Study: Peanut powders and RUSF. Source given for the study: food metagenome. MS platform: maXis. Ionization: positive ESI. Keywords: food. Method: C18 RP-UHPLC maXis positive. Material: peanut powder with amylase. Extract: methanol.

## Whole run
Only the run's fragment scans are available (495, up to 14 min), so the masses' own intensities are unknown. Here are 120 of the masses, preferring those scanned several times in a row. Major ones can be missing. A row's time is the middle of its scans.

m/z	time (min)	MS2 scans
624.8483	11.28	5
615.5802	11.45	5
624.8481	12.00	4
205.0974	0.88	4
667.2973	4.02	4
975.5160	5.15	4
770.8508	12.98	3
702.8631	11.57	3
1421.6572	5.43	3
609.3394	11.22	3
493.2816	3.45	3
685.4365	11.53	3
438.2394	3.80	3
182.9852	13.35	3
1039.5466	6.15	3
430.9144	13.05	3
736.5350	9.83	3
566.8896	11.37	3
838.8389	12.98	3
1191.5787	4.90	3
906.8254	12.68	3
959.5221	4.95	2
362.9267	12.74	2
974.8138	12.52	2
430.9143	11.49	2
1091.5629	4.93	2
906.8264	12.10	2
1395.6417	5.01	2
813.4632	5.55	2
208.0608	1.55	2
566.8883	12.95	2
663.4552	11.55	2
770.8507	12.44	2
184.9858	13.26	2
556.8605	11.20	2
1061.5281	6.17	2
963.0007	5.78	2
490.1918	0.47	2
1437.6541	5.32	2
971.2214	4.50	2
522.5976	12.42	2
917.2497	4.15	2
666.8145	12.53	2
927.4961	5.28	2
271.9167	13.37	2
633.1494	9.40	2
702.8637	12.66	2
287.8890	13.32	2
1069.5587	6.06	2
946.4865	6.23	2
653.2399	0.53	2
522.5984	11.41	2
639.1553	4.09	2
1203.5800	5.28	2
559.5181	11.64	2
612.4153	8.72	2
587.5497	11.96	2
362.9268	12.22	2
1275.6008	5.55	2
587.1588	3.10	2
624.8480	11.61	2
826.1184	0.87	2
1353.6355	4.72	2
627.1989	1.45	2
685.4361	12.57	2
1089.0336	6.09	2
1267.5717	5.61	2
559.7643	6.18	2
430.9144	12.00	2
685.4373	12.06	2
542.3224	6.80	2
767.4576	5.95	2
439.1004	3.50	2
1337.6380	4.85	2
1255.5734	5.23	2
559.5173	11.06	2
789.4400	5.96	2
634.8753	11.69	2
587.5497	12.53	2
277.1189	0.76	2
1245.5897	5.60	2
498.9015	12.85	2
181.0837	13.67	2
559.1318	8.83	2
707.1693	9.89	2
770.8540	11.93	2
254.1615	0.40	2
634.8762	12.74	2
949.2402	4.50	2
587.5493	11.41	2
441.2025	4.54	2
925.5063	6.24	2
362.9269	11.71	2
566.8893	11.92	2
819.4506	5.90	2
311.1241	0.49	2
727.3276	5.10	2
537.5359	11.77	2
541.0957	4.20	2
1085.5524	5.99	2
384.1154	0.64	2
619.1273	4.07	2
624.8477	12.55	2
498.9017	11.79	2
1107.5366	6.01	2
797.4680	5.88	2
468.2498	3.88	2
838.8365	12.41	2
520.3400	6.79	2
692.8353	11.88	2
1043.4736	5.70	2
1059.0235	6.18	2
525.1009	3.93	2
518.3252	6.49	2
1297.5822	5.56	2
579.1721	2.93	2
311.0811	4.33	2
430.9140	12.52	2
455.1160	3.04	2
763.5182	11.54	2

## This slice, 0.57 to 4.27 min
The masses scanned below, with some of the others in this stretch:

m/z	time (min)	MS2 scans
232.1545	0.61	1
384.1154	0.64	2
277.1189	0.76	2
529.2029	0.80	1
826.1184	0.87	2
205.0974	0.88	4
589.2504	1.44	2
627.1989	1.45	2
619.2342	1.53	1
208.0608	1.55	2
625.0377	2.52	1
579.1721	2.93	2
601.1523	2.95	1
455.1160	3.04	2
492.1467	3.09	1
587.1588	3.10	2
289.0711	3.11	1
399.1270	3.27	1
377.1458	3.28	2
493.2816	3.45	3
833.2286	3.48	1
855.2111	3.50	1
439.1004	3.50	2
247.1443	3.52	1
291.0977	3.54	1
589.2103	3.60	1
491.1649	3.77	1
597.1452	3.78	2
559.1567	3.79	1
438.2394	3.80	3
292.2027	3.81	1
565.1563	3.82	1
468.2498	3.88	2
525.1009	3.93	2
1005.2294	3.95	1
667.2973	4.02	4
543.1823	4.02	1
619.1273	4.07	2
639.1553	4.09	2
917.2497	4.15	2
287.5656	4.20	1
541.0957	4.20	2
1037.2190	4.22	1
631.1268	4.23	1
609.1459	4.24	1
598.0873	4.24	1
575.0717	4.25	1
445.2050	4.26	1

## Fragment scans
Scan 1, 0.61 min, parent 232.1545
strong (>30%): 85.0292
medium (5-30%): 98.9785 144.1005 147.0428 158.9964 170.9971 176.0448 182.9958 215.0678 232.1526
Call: The ion is C11H22NO4+. Likely class: Fatty Acyls. This scan alone may not settle the call.
Fragment ions: 85.0292 C4H5O2+ | 232.1526 C11H22NO4+ (precursor)

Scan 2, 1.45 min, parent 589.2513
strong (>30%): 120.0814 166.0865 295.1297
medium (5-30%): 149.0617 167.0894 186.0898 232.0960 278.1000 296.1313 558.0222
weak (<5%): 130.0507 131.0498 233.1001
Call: The ion is C28H37N4O10+.
Fragment ions: 120.0814 C8H10N+ | 130.0507 C5H8NO3+ | 166.0865 C9H12NO2+ | 278.1000 C9H16N3O7+ | 295.1297 C14H19N2O5+

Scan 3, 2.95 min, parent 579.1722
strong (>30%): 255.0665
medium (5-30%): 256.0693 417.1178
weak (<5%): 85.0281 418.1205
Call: C27H31O14+; most likely C27H30O14 as [M+H]+. No structure assigned.
Fragment ions: 255.0665 C15H11O4+ | 417.1178 C21H21O9+

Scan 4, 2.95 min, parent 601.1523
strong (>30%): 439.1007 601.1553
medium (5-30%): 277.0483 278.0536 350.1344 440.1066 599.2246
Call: Comes out with scan 3, and together they fit one molecule, C27H30O14, as [M+H]+ there and [M+Na]+ here. The ion is then C27H30NaO14+.
Fragment ions: 277.0483 C15H10NaO4+ | 439.1007 C21H20NaO9+ | 601.1553 C27H30NaO14+ (precursor)

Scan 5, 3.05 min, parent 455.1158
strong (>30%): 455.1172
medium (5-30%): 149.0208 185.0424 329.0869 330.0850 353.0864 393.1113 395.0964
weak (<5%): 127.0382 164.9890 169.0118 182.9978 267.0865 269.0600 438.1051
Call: Putatively Licoagroside B (C18H24O12, [M+Na]+): CC(O)(CC(=O)O)CC(=O)OCC1OC(Oc2c(C)occc2=O)C(O)C(O)C1O No standard was run, so an isomer is possible.
Fragment ions: 149.0208 C6H6NaO3+ | 185.0424 C6H10NaO5+ | 267.0865 C13H15O6+ | 329.0869 C14H17O9+ | 395.0964 C16H20NaO10+ (C2H4O2 lost) | 455.1172 C18H24NaO12+ (precursor)

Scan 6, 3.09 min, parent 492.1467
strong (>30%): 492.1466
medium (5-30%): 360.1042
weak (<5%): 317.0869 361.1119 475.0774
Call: C21H27NNaO11+; most likely C21H27NO11 as [M+Na]+. No structure assigned.
Candidates for C21H27NO11 [M+Na]+, with the chance of each: O=C(Cc1c[nH]c2ccccc12)OC1C(O)C(O)C(OC2OCC(O)C(O)C2O)C(O)C1O (10%) | not listed (90%)
Fragment ions: 317.0869 C13H17O9+ | 361.1119 C13H22NaO10+ | 492.1466 C21H27NNaO11+ (precursor)

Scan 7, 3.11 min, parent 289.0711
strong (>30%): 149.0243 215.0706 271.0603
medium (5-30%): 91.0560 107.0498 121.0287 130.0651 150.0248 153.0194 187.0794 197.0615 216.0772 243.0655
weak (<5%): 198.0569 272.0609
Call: Tentative: Dihydrokaempferol (C15H12O6, [M+H]+), O=C1c2c(O)cc(O)cc2OC(c2ccc(O)cc2)C1O, or a close isomer. Alternative with the same formula: Maesopsin (O=C1c2c(O)cc(O)cc2OC1(O)Cc1ccc(O)cc1).
Fragment ions: 107.0498 C7H7O+ | 121.0287 C7H5O2+ | 149.0243 C8H5O3+ | 153.0194 C7H5O4+ | 215.0706 C13H11O3+ (C2H2O3 lost) | 243.0655 C14H11O4+ (CH2O2 lost) | 271.0603 C15H11O5+ (H2O lost)

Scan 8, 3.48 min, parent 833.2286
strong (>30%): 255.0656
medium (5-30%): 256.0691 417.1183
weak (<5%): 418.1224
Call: The ion is C42H41O18+.
Fragment ions: 255.0656 C15H11O4+ | 417.1183 C21H21O9+

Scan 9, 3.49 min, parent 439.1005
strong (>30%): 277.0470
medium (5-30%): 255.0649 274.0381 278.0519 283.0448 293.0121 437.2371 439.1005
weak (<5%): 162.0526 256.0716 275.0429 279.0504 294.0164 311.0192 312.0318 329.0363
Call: C21H20NaO9+; most likely C21H20O9 as [M+Na]+. No structure assigned.
Fragment ions: 277.0470 C15H10NaO4+ | 283.0448 C12H11O8+ | 439.1005 C21H20NaO9+ (precursor)

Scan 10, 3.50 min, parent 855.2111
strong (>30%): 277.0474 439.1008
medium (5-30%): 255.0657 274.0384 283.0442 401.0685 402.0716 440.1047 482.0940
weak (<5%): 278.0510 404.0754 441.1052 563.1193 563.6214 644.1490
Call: Comes out with scan 9, and the two masses fit one molecule, C21H20O9, as [M+Na]+ there and [2M+Na]+ here. So this ion is probably C42H40NaO18+.
Fragment ions: 255.0657 C15H11O4+ | 277.0474 C15H10NaO4+ | 283.0442 C10H12NaO8+ | 439.1008 C21H20NaO9+

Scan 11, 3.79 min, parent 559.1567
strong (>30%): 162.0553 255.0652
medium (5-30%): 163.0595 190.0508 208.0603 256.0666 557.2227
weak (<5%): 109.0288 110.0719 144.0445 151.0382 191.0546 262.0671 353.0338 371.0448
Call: Tentative formulas, best first: C18H33N4O12P2+, score 0.18. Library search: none.

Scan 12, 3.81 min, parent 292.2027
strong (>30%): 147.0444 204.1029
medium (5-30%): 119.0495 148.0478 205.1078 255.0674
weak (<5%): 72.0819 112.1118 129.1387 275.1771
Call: Level 3: related to the [M+H]+ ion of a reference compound, NCCCCNCCCNC(=O)C=Cc1ccccc1, with +O (+15.9949 Da). That gives C16H25N3O2 ([M+H]+). Treat the relationship as a lead only.
Fragment ions: 72.0819 C4H10N+ | 112.1118 C7H14N+ | 119.0495 C8H7O+ | 147.0444 C9H7O2+ | 204.1029 C12H14NO2+ (C4H12N2 lost) | 275.1771 C16H23N2O2+ (NH3 lost)

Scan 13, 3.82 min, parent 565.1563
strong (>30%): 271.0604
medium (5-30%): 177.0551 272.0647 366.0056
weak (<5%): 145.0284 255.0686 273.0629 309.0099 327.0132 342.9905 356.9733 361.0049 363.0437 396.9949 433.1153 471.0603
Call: Likely Apiin, O=c1cc(-c2ccc(O)cc2)oc2cc(OC3OC(CO)C(O)C(O)C3OC3OCC(O)(CO)C3O)cc(O)c12 or a close isomer (C26H28O14, [M+H]+).
Candidates, with the chance of each: Apiin, O=c1cc(-c2ccc(O)cc2)oc2cc(OC3OC(CO)C(O)C(O)C3OC3OCC(O)(CO)C3O)cc(O)c12 as [M+H]+ (47%) | Pelargonidin 3-lathyroside, OCC1OC(Oc2cc3c(O)cc(O)cc3[o+]c2-c2ccc(O)cc2)C(OC2OCC(O)C(O)C2O)C(O)C1O as [M]+ (4%) | not listed (49%)
Fragment ions: 145.0284 C9H5O2+ | 177.0551 C10H9O3+ | 271.0604 C15H11O5+ | 361.0049 C12H9O13+

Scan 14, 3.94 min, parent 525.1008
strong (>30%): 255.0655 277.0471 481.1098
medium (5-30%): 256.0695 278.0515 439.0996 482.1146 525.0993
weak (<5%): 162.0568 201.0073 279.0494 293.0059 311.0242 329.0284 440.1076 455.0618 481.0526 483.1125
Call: Likely Malonyldaidzin, O=C(O)CC(=O)OCC1OC(Oc2ccc3c(=O)c(-c4ccc(O)cc4)coc3c2)C(O)C(O)C1O or a close isomer (C24H22O12, [M+Na]+).
Candidates for C24H22O12 [M+Na]+, with the chance of each: Malonyldaidzin, O=C(O)CC(=O)OCC1OC(Oc2ccc3c(=O)c(-c4ccc(O)cc4)coc3c2)C(O)C(O)C1O (43%) | O=C(O)CC(=O)OCC1OC(Oc2cc(O)c3c(=O)c(-c4ccccc4)coc3c2)C(O)C(O)C1O (7%) | not listed (50%)
Fragment ions: 255.0655 C15H11O4+ | 277.0471 C15H10NaO4+ | 439.0996 C21H20NaO9+ (C3H2O3 lost) | 525.0993 C24H22NaO12+ (precursor)

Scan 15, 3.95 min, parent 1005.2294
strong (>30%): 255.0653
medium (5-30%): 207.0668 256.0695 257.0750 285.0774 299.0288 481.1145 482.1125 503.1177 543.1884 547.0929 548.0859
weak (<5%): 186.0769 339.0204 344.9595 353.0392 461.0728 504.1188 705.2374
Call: Appears at about the same time as scan 14, and together they fit one molecule, C24H22O12, as [M+Na]+ there and [2M+H]+ here. The ion is then C48H45O24+.
Fragment ions: 255.0653 C15H11O4+ | 285.0774 C16H13O5+ | 339.0204 C10H11O13+ | 461.0728 C21H17O12+ | 481.1145 C25H21O10+ | 705.2374 C41H37O11+

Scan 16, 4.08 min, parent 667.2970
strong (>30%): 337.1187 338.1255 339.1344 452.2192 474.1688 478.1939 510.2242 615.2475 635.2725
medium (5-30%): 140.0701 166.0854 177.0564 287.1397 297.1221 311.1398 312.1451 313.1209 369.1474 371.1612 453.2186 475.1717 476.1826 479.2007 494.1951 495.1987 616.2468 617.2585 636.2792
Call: C34H43N4O10+; most likely C34H42N4O10 as [M+H]+. No structure assigned.
Candidates for C34H42N4O10 [M+H]+, with the chance of each: COC(=O)C1C(=O)c2c([nH]c(CC3NC(=O)C(C)=C3CCO)c2C)C1c1[nH]c(CC2NC(=O)C(C(O)CO)=C2C)c(C)c1CCC(=O)O (in silico) (16%) | not listed (84%)
Fragment ions: 166.0854 C7H10N4O+• | 287.1397 C16H19N2O3+ | 297.1221 C14H19NO6+• | 311.1398 C18H19N2O3+ | 313.1209 C20H15N3O+• | 337.1187 C19H17N2O4+ | 338.1255 C16H20NO7+ | 339.1344 C19H19N2O4+ | 369.1474 C23H19N3O2+• | 371.1612 C20H23N2O5+ | 452.2192 C25H30N3O5+ | 453.2186 C29H29N2O3+ | 475.1717 C23H27N2O9+ | 476.1826 C26H26N3O6+ | 495.1987 C23H31N2O10+ | 510.2242 C27H32N3O7+ | 615.2475 C33H35N4O8+ | 635.2725 C33H39N4O9+ (CH4O lost) | 636.2792 C33H40N4O9+•

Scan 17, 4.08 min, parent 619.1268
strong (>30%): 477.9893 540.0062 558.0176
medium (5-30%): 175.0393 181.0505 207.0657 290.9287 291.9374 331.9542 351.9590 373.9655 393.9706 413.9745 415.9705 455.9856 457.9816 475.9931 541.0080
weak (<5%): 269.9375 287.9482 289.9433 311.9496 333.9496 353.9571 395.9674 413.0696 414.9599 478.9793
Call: Likely inorganic or metal-containing ion.

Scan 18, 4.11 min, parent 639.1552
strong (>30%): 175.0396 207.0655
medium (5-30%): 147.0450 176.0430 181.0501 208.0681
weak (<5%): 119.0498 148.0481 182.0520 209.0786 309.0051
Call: The ion is C28H31O17+.
Fragment ions: 147.0450 C9H7O2+ | 175.0396 C10H7O3+ | 181.0501 C9H9O4+ | 207.0655 C11H11O4+

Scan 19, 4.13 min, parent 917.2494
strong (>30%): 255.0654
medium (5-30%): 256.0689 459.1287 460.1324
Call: The ion is C46H45O20+.
Fragment ions: 255.0654 C15H11O4+ | 459.1287 C23H23O10+

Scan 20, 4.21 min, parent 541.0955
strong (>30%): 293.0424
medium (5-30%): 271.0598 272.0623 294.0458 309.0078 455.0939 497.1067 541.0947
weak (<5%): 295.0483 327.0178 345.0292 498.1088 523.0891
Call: Likely Malonylgenistin, O=C(O)CC(=O)OCC1OC(Oc2cc(O)c3c(=O)c(-c4ccc(O)cc4)coc3c2)C(O)C(O)C1O or a close isomer (C24H22O13, [M+Na]+).
Candidates for C24H22O13 [M+Na]+, with the chance of each: Malonylgenistin, O=C(O)CC(=O)OCC1OC(Oc2cc(O)c3c(=O)c(-c4ccc(O)cc4)coc3c2)C(O)C(O)C1O (23%) | O=C(O)CC(=O)OCC1OC(Oc2cc(O)c3c(=O)cc(-c4ccc(O)cc4)oc3c2)C(O)C(O)C1O (16%) | not listed (61%)
Fragment ions: 293.0424 C15H10NaO5+ | 309.0078 C7H10NaO12+ | 497.1067 C23H22NaO11+ (CO2 lost) | 541.0947 C24H22NaO13+ (precursor)

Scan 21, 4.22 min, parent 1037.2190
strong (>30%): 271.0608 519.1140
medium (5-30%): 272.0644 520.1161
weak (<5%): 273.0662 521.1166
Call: Appears at about the same time as scan 20, and together they fit one molecule, C24H22O13, as [M+Na]+ there and [2M+H]+ here. That would make the ion C48H45O26+.
Candidates for C24H22O13 [2M+H]+, with the chance of each: O=C(O)CC(=O)OCC1OC(Oc2cc(O)c3c(=O)cc(-c4ccc(O)cc4)oc3c2)C(O)C(O)C1O (10%) | Malonylgenistin, O=C(O)CC(=O)OCC1OC(Oc2cc(O)c3c(=O)c(-c4ccc(O)cc4)coc3c2)C(O)C(O)C1O (5%) | not listed (85%)
Fragment ions: 271.0608 C15H11O5+ | 519.1140 C24H23O13+

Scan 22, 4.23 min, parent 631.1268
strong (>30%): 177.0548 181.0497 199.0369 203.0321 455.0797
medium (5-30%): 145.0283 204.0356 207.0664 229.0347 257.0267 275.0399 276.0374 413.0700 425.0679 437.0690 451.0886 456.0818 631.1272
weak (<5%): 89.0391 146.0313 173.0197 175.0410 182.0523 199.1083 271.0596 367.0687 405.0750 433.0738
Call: C27H28NaO16+; most likely C27H28O16 as [M+Na]+. No structure assigned.
Fragment ions: 145.0283 C9H5O2+ | 177.0548 C10H9O3+ | 181.0497 C9H9O4+ | 199.0369 C10H8NaO3+ | 203.0321 C9H8NaO4+ | 207.0664 C11H11O4+ | 229.0347 C9H9O7+ | 257.0267 C8H10NaO8+ | 275.0399 C10H11O9+ | 413.0700 C15H18NaO12+ | 425.0679 C25H13O7+ | 433.0738 C18H18NaO11+ | 437.0690 C17H18NaO12+ | 451.0886 C20H19O12+ | 455.0797 C17H20NaO13+ | 631.1272 C27H28NaO16+ (precursor)

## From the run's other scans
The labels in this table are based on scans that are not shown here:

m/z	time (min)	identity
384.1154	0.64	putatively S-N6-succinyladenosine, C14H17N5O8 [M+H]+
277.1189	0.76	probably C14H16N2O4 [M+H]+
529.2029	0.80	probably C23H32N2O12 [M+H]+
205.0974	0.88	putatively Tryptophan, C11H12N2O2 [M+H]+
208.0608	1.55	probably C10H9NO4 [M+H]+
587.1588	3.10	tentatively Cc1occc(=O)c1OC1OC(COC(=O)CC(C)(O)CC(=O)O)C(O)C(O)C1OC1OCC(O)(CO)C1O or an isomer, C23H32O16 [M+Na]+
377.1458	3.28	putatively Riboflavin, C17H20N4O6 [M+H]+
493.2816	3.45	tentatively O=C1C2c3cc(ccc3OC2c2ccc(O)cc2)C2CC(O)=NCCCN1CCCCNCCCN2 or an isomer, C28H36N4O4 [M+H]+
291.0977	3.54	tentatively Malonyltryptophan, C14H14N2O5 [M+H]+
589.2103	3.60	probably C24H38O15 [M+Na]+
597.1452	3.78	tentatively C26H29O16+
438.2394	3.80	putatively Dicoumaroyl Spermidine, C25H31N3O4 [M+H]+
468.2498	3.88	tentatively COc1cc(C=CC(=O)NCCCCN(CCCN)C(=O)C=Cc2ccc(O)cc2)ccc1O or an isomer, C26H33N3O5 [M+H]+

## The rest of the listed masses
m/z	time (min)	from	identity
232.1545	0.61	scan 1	probably C11H22NO4+
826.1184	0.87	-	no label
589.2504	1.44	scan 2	C28H37N4O10+
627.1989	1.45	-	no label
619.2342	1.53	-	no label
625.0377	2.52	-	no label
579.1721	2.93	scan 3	probably C27H30O14 [M+H]+
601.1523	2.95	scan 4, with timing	probably [M+Na]+ of the molecule that gives 579.1721 (C27H30O14)
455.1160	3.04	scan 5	putatively Licoagroside B or an isomer, C18H24O12 [M+Na]+
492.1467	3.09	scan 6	probably C21H27NO11 [M+Na]+
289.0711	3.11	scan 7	tentatively Dihydrokaempferol or an isomer, C15H12O6 [M+H]+
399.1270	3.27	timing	probably [M+Na]+ of the molecule that gives 377.1458 (putatively Riboflavin)
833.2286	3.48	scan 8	C42H41O18+
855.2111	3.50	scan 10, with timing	probably [2M+Na]+ of the molecule that gives 439.1004 (C21H20O9)
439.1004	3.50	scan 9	probably C21H20O9 [M+Na]+
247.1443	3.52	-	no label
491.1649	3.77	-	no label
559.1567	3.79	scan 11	no label
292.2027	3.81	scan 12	probably C16H25N3O2 [M+H]+
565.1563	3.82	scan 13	likely Apiin or an isomer, C26H28O14 [M+H]+
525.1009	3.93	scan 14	likely Malonyldaidzin or an isomer, C24H22O12 [M+Na]+
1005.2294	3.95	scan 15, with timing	probably [2M+H]+ of the molecule that gives 525.1009 (likely Malonyldaidzin or an isomer)
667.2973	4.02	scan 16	probably C34H42N4O10 [M+H]+
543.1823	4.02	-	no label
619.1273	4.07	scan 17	probably an inorganic or metal-containing ion
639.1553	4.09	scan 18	C28H31O17+
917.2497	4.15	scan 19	C46H45O20+
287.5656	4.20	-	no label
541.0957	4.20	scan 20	likely Malonylgenistin or an isomer, C24H22O13 [M+Na]+
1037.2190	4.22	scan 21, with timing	probably [2M+H]+ of the molecule that gives 541.0957 (likely Malonylgenistin or an isomer)
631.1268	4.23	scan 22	probably C27H28O16 [M+Na]+
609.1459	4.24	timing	probably [M+H]+ of the molecule that gives 631.1268 (C27H28O16)
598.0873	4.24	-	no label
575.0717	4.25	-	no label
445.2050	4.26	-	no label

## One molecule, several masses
- At 2.93 min, 2 masses probably come from one molecule, C27H30O14: 579.1721 [M+H]+ and 601.1523 [M+Na]+.
- At 3.28 min, 2 masses probably come from one molecule, putatively Riboflavin (C17H20N4O6): 377.1458 [M+H]+ and 399.1270 [M+Na]+.
- At 3.50 min, 2 masses probably come from one molecule, C21H20O9: 439.1004 [M+Na]+ and 855.2111 [2M+Na]+.
- At 3.93 min, 2 masses probably come from one molecule, likely Malonyldaidzin or an isomer (C24H22O12): 525.1009 [M+Na]+ and 1005.2294 [2M+H]+.
- At 4.20 min, 2 masses probably come from one molecule, likely Malonylgenistin or an isomer (C24H22O13): 541.0957 [M+Na]+ and 1037.2190 [2M+H]+.
- At 4.23 min, 2 masses probably come from one molecule, C27H28O16: 631.1268 [M+Na]+ and 609.1459 [M+H]+.